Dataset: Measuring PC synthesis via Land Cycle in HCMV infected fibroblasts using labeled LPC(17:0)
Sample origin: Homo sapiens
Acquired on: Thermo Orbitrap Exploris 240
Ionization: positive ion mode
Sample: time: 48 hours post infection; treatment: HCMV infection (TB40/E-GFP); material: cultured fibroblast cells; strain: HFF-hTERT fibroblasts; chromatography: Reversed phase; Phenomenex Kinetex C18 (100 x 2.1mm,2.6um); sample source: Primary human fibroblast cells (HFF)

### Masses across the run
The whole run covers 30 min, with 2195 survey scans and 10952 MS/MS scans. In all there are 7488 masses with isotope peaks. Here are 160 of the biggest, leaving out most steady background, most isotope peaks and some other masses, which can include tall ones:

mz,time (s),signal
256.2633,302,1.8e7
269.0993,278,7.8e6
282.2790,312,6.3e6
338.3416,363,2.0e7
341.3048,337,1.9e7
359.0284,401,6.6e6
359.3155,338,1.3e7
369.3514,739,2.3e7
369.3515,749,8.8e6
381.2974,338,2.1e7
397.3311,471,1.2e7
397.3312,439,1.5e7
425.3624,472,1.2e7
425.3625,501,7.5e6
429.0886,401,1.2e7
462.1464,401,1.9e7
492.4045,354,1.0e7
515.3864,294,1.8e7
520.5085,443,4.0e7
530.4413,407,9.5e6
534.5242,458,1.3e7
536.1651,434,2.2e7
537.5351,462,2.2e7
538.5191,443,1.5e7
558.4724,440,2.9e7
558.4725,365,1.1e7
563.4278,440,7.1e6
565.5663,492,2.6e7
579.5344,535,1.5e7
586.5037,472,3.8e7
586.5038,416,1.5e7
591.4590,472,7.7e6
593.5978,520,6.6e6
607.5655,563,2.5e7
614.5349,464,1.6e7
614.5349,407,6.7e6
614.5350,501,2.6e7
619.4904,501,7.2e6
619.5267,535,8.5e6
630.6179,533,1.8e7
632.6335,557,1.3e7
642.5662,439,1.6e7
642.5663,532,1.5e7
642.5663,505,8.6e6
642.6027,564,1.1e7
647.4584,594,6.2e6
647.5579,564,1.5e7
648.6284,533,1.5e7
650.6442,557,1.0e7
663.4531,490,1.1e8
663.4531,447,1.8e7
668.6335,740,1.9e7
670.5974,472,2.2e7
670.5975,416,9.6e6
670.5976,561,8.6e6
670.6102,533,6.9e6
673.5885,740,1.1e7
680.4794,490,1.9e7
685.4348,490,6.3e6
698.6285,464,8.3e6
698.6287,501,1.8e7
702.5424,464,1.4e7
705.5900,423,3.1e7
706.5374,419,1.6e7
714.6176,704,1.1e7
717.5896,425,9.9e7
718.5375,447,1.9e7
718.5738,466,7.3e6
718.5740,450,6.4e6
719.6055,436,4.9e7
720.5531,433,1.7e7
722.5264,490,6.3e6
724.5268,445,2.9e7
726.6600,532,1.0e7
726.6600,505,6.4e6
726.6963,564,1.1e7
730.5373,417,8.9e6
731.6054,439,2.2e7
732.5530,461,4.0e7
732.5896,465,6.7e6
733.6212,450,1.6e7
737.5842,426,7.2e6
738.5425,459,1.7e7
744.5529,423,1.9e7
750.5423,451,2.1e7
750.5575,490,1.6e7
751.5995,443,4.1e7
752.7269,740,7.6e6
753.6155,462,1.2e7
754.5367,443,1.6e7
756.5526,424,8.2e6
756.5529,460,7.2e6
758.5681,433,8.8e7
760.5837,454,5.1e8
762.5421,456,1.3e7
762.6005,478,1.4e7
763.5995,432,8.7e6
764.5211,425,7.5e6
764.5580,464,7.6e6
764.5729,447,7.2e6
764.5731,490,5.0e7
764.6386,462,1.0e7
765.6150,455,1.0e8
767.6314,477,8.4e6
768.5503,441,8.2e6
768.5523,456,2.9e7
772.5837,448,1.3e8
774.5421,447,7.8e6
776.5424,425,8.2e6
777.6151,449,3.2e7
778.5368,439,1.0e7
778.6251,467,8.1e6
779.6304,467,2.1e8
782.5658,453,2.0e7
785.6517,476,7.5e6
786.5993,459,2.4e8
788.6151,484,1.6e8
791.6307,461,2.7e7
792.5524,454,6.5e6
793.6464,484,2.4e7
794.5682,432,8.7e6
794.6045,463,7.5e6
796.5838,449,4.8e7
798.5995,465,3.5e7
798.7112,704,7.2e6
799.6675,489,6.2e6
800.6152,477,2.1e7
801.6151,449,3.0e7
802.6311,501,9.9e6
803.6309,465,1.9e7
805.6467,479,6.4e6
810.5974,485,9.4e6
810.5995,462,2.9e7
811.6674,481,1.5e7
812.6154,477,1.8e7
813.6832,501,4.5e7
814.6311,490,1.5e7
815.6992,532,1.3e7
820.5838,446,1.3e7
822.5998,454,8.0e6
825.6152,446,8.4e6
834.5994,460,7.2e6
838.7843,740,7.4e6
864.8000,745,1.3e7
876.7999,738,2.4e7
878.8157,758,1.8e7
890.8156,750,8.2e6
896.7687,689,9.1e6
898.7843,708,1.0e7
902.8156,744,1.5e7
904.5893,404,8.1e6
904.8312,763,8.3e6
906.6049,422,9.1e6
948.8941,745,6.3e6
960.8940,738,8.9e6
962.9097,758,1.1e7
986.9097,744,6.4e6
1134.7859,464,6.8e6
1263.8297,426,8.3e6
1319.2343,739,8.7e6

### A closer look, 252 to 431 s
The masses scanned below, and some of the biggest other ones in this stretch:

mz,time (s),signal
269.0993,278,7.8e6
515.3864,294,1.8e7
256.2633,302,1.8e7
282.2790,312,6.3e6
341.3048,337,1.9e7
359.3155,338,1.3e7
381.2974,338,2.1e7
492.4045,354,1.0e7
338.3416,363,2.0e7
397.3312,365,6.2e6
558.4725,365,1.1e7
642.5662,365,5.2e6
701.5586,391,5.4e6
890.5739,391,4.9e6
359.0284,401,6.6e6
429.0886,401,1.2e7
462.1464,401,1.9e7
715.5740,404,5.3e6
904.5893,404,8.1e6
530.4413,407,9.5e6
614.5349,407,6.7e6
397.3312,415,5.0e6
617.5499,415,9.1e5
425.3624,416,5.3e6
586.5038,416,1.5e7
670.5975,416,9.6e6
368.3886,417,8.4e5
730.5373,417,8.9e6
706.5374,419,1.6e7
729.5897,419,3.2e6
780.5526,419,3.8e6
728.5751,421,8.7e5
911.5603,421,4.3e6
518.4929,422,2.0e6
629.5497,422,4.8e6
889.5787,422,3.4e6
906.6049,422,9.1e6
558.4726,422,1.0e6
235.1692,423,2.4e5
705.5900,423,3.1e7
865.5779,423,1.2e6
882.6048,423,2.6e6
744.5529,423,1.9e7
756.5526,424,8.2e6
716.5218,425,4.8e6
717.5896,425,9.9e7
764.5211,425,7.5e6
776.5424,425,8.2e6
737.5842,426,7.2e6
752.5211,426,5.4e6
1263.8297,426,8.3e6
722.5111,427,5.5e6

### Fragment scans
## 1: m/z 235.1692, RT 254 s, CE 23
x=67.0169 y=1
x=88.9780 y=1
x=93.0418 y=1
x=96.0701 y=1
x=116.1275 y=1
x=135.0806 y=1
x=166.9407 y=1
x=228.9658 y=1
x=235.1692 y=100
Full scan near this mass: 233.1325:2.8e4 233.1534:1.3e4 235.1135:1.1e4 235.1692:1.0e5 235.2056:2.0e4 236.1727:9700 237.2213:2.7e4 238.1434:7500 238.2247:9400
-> Tentative composition C15H23O2+.

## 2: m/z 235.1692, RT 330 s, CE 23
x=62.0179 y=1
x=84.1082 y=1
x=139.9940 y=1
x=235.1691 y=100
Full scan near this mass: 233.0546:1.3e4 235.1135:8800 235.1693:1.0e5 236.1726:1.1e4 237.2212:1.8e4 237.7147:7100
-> Tentative composition C15H23O2+. Possibly formed in the source.

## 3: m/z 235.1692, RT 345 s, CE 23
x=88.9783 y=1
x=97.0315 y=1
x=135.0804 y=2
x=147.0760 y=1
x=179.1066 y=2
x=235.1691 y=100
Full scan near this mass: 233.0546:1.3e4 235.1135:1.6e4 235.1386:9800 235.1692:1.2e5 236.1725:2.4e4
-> The ion is C15H23O2+. Estimated probability 0.97.
Structure candidates for C15H22O2 [M+H]+, most likely first:
  2-ethyl-4,5,5-trimethyl-2-phenyl-1,3-dioxane, CCC1(c2ccccc2)OCC(C)(C)C(C)O1 (0.15)
  2,2,6,9-tetramethyl-3,4,5,6-tetrahydro-1-benzoxocin-3-ol, Cc1ccc2c(c1)OC(C)(C)C(O)CCC2C (0.05)
  2,2,6,8-tetramethyl-3,4,5,6-tetrahydro-1-benzoxocin-3-ol, Cc1ccc2c(c1)C(C)CCC(O)C(C)(C)O2 (0.04)
  something else (0.76)
Peaks:
  235.1691 C15H23O2+ (precursor)
  179.1066 C11H15O2+ (C4H8 lost)
  135.0804 C9H11O+ (C6H12O lost)

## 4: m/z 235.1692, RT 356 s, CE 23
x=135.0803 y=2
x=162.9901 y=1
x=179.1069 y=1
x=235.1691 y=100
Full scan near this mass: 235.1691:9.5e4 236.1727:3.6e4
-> The ion is C15H23O2+. Estimated probability 0.99.
Peaks:
  235.1691 C15H23O2+ (precursor)
  179.1069 C11H15O2+ (C4H8 lost)
  135.0803 C9H11O+ (C6H12O lost)

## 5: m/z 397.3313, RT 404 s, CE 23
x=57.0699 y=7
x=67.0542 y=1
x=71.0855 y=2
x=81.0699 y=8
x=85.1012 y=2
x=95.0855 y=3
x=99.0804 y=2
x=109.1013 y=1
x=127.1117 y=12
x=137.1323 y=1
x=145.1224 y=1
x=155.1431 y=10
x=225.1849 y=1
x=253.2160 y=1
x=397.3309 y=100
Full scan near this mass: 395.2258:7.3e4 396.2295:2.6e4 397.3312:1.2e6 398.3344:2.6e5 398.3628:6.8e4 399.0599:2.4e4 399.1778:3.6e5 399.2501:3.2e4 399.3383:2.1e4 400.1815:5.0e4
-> The ion is C24H45O4+. Estimated probability 0.99. Likely class: Fatty Acyls. Possibly formed in the source.
Peaks:
  397.3309 C24H45O4+ (precursor)
  253.2160 C16H29O2+ (C8H16O2 lost)
  225.1849 C14H25O2+ (C10H20O2 lost)
  155.1431 C10H19O+
  145.1224 C8H17O2+
  137.1323 C10H17+
  127.1117 C8H15O+
  109.1013 C8H13+
  99.0804 C6H11O+
  95.0855 C7H11+
  85.1012 C6H13+
  81.0699 C6H9+
  71.0855 C5H11+
  67.0542 C5H7+
  57.0699 C4H9+

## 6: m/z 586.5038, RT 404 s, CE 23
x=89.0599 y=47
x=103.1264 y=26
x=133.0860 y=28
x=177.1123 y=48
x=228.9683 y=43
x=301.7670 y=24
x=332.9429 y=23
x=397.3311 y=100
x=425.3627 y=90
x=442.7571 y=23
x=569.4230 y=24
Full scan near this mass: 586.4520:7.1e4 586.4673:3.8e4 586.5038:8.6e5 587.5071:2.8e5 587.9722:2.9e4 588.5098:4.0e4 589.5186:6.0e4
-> Tentative composition C34H68NO6+.
Peaks:
  425.3627 C26H49O4+ (C8H19NO2 lost)
  397.3311 C24H45O4+ (C10H23NO2 lost)

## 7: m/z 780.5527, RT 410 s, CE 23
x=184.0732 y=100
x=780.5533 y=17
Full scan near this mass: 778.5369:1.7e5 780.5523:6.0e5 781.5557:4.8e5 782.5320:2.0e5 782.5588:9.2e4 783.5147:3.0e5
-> C44H79NO8P+; most likely C44H78NO8P as [M+H]+. No structure assigned. Estimated probability 0.92. Likely class: Glycerophospholipids.
Peaks:
  780.5533 C44H79NO8P+ (precursor)
  184.0732 C5H15NO4P+

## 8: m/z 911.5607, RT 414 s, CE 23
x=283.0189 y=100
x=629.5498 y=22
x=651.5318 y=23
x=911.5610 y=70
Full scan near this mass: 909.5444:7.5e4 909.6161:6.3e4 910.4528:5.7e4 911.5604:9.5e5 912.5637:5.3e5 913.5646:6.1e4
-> Lipid PI 38:3 (C47H85O13P, [M+Na]+); chains and positions are not fixed. Estimated probability 0.96.
Peaks:
  911.5610 C47H85NaO13P+ (precursor)
  283.0189 C6H13NaO9P+

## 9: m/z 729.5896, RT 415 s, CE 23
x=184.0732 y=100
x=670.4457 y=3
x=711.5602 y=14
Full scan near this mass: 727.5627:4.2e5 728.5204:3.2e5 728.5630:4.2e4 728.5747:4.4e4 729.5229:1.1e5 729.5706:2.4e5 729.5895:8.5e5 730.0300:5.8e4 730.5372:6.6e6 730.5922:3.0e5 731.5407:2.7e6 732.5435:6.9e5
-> Level 3: SM 36:2;O2 | C41H81N2O6P | [M+H]+.
Peaks:
  184.0732 C5H15NO4P+

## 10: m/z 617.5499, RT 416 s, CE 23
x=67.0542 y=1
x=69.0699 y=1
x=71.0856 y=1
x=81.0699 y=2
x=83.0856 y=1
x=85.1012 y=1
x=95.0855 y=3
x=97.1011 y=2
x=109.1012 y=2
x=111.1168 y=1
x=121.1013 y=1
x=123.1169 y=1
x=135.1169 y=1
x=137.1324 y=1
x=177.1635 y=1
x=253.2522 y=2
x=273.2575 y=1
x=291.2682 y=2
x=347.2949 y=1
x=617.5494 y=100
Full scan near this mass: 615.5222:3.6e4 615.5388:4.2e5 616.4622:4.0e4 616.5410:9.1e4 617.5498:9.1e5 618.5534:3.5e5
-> The ion is C40H73O4+. Estimated probability 0.97. Likely class: Glycerolipids.
Peaks:
  617.5494 C40H73O4+ (precursor)
  347.2949 C23H39O2+
  291.2682 C20H35O+
  273.2575 C20H33+
  253.2522 C17H33O+
  177.1635 C13H21+
  137.1324 C10H17+
  135.1169 C10H15+
  123.1169 C9H15+
  121.1013 C9H13+
  111.1168 C8H15+
  109.1012 C8H13+
  97.1011 C7H13+
  95.0855 C7H11+
  85.1012 C6H13+
  83.0856 C6H11+
  81.0699 C6H9+
  71.0856 C5H11+
  69.0699 C5H9+
  67.0542 C5H7+

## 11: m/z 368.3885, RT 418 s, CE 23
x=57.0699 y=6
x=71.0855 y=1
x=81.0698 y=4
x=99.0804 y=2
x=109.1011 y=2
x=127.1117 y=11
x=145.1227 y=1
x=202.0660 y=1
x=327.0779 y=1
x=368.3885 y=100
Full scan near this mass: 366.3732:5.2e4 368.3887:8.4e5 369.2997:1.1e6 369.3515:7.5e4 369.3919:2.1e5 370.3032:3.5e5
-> Tentative composition C24H50NO+. Estimated probability 0.78.
Peaks:
  368.3885 C24H50NO+ (precursor)
  127.1117 C8H15O+
  109.1011 C8H13+
  99.0804 C6H11O+
  81.0698 C6H9+
  71.0855 C5H11+
  57.0699 C4H9+

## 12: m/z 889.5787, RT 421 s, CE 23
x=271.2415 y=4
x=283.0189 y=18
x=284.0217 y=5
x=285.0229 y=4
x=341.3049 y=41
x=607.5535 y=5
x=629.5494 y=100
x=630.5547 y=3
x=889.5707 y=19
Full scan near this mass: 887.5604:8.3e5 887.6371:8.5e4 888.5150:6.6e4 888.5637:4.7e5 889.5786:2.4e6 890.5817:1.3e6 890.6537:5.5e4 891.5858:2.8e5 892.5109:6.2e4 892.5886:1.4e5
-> Comes out with scan 8, and the two masses fit one molecule, C47H85O13P, as [M+Na]+ there and [M+H]+ here. A weak lead: PI 38:3, C47H85O13P, [M+H]+. Estimated probability 0.64.
Peaks:
  889.5707 C47H86O13P+ (precursor)
  629.5494 C41H73O4+
  341.3049 C21H41O3+
  271.2415 C20H31+

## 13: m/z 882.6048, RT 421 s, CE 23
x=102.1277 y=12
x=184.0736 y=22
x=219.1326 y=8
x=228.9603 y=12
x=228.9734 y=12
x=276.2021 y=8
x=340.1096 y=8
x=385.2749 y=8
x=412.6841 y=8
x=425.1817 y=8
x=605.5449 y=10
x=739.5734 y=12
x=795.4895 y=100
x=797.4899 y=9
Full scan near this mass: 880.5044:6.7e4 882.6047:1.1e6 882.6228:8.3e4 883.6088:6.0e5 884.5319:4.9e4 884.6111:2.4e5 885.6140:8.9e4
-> The ion is C45H89NO13P+. Another ion of the same compound would help confirm this.

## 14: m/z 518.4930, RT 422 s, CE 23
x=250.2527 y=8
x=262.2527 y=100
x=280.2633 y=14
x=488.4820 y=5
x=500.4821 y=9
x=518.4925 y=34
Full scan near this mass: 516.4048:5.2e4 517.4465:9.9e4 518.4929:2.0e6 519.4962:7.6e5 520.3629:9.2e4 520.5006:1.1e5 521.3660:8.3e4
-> The ion is C34H64NO2+. Estimated probability 1.00. Likely class: Sphingolipids.
Peaks:
  518.4925 C34H64NO2+ (precursor)
  500.4821 C34H62NO+ (H2O lost)
  488.4820 C33H62NO+ (CH2O lost)
  280.2633 C18H34NO+
  262.2527 C18H32N+
  250.2527 C17H32N+

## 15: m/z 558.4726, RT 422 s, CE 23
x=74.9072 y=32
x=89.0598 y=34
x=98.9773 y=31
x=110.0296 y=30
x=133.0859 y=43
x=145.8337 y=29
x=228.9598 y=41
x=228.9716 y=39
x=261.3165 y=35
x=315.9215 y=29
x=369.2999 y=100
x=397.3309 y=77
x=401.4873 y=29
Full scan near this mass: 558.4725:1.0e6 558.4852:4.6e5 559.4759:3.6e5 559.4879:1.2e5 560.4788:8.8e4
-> Tentative composition C32H64NO6+.

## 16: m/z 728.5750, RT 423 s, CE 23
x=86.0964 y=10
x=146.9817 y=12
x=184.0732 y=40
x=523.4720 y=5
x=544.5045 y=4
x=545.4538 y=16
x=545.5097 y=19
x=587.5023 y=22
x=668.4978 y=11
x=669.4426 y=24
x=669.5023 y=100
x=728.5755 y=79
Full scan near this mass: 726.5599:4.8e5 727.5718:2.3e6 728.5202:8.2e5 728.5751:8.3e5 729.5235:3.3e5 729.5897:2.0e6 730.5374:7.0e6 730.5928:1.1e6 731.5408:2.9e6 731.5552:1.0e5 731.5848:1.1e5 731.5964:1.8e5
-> Tentative composition C39H81N2NaO6P+. The selected precursor is its M+1 isotope peak.

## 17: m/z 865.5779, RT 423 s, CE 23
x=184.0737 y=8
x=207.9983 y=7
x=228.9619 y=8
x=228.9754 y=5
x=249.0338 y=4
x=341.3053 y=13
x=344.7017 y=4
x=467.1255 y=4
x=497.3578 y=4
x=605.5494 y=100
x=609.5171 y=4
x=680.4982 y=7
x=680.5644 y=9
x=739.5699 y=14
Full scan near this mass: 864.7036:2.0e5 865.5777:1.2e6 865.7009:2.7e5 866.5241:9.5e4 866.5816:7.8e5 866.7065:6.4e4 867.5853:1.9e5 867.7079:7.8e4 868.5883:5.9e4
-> C45H86O13P+; most likely C45H85O13P as [M+H]+. No structure assigned. Estimated probability 0.94. Likely class: Glycerophospholipids.
Peaks:
  739.5699 C43H79O9+ (C2H7O4P lost)
  605.5494 C39H73O4+
  341.3053 C21H41O3+

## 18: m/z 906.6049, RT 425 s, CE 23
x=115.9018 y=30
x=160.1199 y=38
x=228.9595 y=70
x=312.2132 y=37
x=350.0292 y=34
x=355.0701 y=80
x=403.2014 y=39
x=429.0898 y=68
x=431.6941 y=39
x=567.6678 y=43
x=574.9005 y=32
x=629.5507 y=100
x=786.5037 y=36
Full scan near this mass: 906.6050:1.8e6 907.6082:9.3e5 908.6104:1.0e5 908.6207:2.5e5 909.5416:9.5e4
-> Comes out with scan 8, and together they fit one molecule, C47H85O13P, as [M+Na]+ there and [M+NH4]+ here. That would make the ion C47H89NO13P+.

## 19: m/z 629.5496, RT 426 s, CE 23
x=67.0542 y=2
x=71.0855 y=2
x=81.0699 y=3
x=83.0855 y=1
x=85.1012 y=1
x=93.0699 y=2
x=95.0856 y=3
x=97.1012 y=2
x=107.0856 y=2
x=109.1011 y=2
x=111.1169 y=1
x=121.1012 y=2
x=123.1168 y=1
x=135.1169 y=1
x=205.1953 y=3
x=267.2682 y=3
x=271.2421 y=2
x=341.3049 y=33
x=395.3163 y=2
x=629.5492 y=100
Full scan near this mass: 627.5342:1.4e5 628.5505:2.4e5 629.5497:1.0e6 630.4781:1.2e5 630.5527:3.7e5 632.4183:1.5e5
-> Elutes with scan 8, whose fragments include this mass, so it may be a piece formed before the scan. From this scan alone: Tentative composition C41H73O4+. Estimated probability 0.74.
Peaks:
  629.5492 C41H73O4+ (precursor)
  395.3163 C24H43O4+
  341.3049 C21H41O3+
  271.2421 C20H31+
  267.2682 C18H35O+
  205.1953 C15H25+
  135.1169 C10H15+
  123.1168 C9H15+
  121.1012 C9H13+
  109.1011 C8H13+
  107.0856 C8H11+
  97.1012 C7H13+
  95.0856 C7H11+
  93.0699 C7H9+
  85.1012 C6H13+
  83.0855 C6H11+
  81.0699 C6H9+
  71.0855 C5H11+
  67.0542 C5H7+

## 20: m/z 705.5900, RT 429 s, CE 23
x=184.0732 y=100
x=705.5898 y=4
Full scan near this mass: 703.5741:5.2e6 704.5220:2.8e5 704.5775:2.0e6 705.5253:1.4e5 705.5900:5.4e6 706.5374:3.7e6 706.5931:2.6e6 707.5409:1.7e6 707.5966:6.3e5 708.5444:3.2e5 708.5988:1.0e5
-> The ion is C39H82N2O6P+. Estimated probability 1.00. Likely class: Sphingolipids.
Peaks:
  705.5898 C39H82N2O6P+ (precursor)
  184.0732 C5H15NO4P+

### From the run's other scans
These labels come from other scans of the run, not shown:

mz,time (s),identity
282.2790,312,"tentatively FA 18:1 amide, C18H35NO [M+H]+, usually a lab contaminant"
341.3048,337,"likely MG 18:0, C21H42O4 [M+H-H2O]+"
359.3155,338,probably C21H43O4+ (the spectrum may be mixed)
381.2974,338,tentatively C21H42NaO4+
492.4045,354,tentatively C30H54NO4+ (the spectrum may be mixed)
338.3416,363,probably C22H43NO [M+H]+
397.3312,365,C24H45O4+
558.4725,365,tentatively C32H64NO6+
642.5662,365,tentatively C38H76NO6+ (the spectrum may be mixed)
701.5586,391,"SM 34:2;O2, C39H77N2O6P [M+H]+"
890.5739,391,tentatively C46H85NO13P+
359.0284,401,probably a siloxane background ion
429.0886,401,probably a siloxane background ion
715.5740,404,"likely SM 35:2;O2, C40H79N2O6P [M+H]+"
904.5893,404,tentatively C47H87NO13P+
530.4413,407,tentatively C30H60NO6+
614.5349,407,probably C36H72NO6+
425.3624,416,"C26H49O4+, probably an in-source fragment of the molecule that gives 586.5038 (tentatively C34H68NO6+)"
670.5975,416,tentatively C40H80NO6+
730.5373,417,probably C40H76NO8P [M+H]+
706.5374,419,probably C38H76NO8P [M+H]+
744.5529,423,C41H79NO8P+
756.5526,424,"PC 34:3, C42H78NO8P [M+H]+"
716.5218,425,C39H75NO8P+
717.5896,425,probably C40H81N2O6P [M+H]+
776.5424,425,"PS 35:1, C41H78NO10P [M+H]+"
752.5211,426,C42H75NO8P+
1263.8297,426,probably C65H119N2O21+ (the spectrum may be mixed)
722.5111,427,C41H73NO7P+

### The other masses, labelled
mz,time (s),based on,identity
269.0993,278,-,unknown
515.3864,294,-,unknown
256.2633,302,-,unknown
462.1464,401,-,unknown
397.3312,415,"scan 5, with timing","C24H45O4+, probably an in-source fragment of the molecule that gives 586.5038 (tentatively C34H68NO6+)"
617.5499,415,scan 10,C40H73O4+
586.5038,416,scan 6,tentatively C34H68NO6+
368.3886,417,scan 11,tentatively C24H50NO+
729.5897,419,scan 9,"SM 36:2;O2, C41H81N2O6P [M+H]+"
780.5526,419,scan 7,probably C44H78NO8P [M+H]+
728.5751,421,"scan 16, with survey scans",probably an isotope peak of 727.5719
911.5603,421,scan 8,"PI 38:3, C47H85O13P [M+Na]+"
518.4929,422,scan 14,C34H64NO2+
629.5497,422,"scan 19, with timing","C41H73O4+, probably an in-source fragment of the molecule that gives 911.5603 (PI 38:3)"
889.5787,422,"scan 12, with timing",probably [M+H]+ of the molecule that gives 911.5603 (PI 38:3)
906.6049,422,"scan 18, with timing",probably [M+NH4]+ of the molecule that gives 911.5603 (PI 38:3)
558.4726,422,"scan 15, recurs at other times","tentatively C32H64NO6+ (perhaps background, or a peak's tail)"
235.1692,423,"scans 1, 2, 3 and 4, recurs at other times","tentatively C15H23O2+ (perhaps background, or a peak's tail)"
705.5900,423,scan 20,C39H82N2O6P+
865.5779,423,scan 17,probably C45H85O13P [M+H]+
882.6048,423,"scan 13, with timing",probably [M+NH4]+ of the molecule that gives 865.5779 (C45H85O13P)
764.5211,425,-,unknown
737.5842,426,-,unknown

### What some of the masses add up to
- At 421 s, 4 masses probably come from one molecule, PI 38:3 (C47H85O13P): 911.5603 [M+Na]+, 889.5787 [M+H]+, 906.6049 [M+NH4]+ and 629.5497 fragment.
- At 423 s, 2 masses probably come from one molecule, C45H85O13P: 865.5779 [M+H]+ and 882.6048 [M+NH4]+.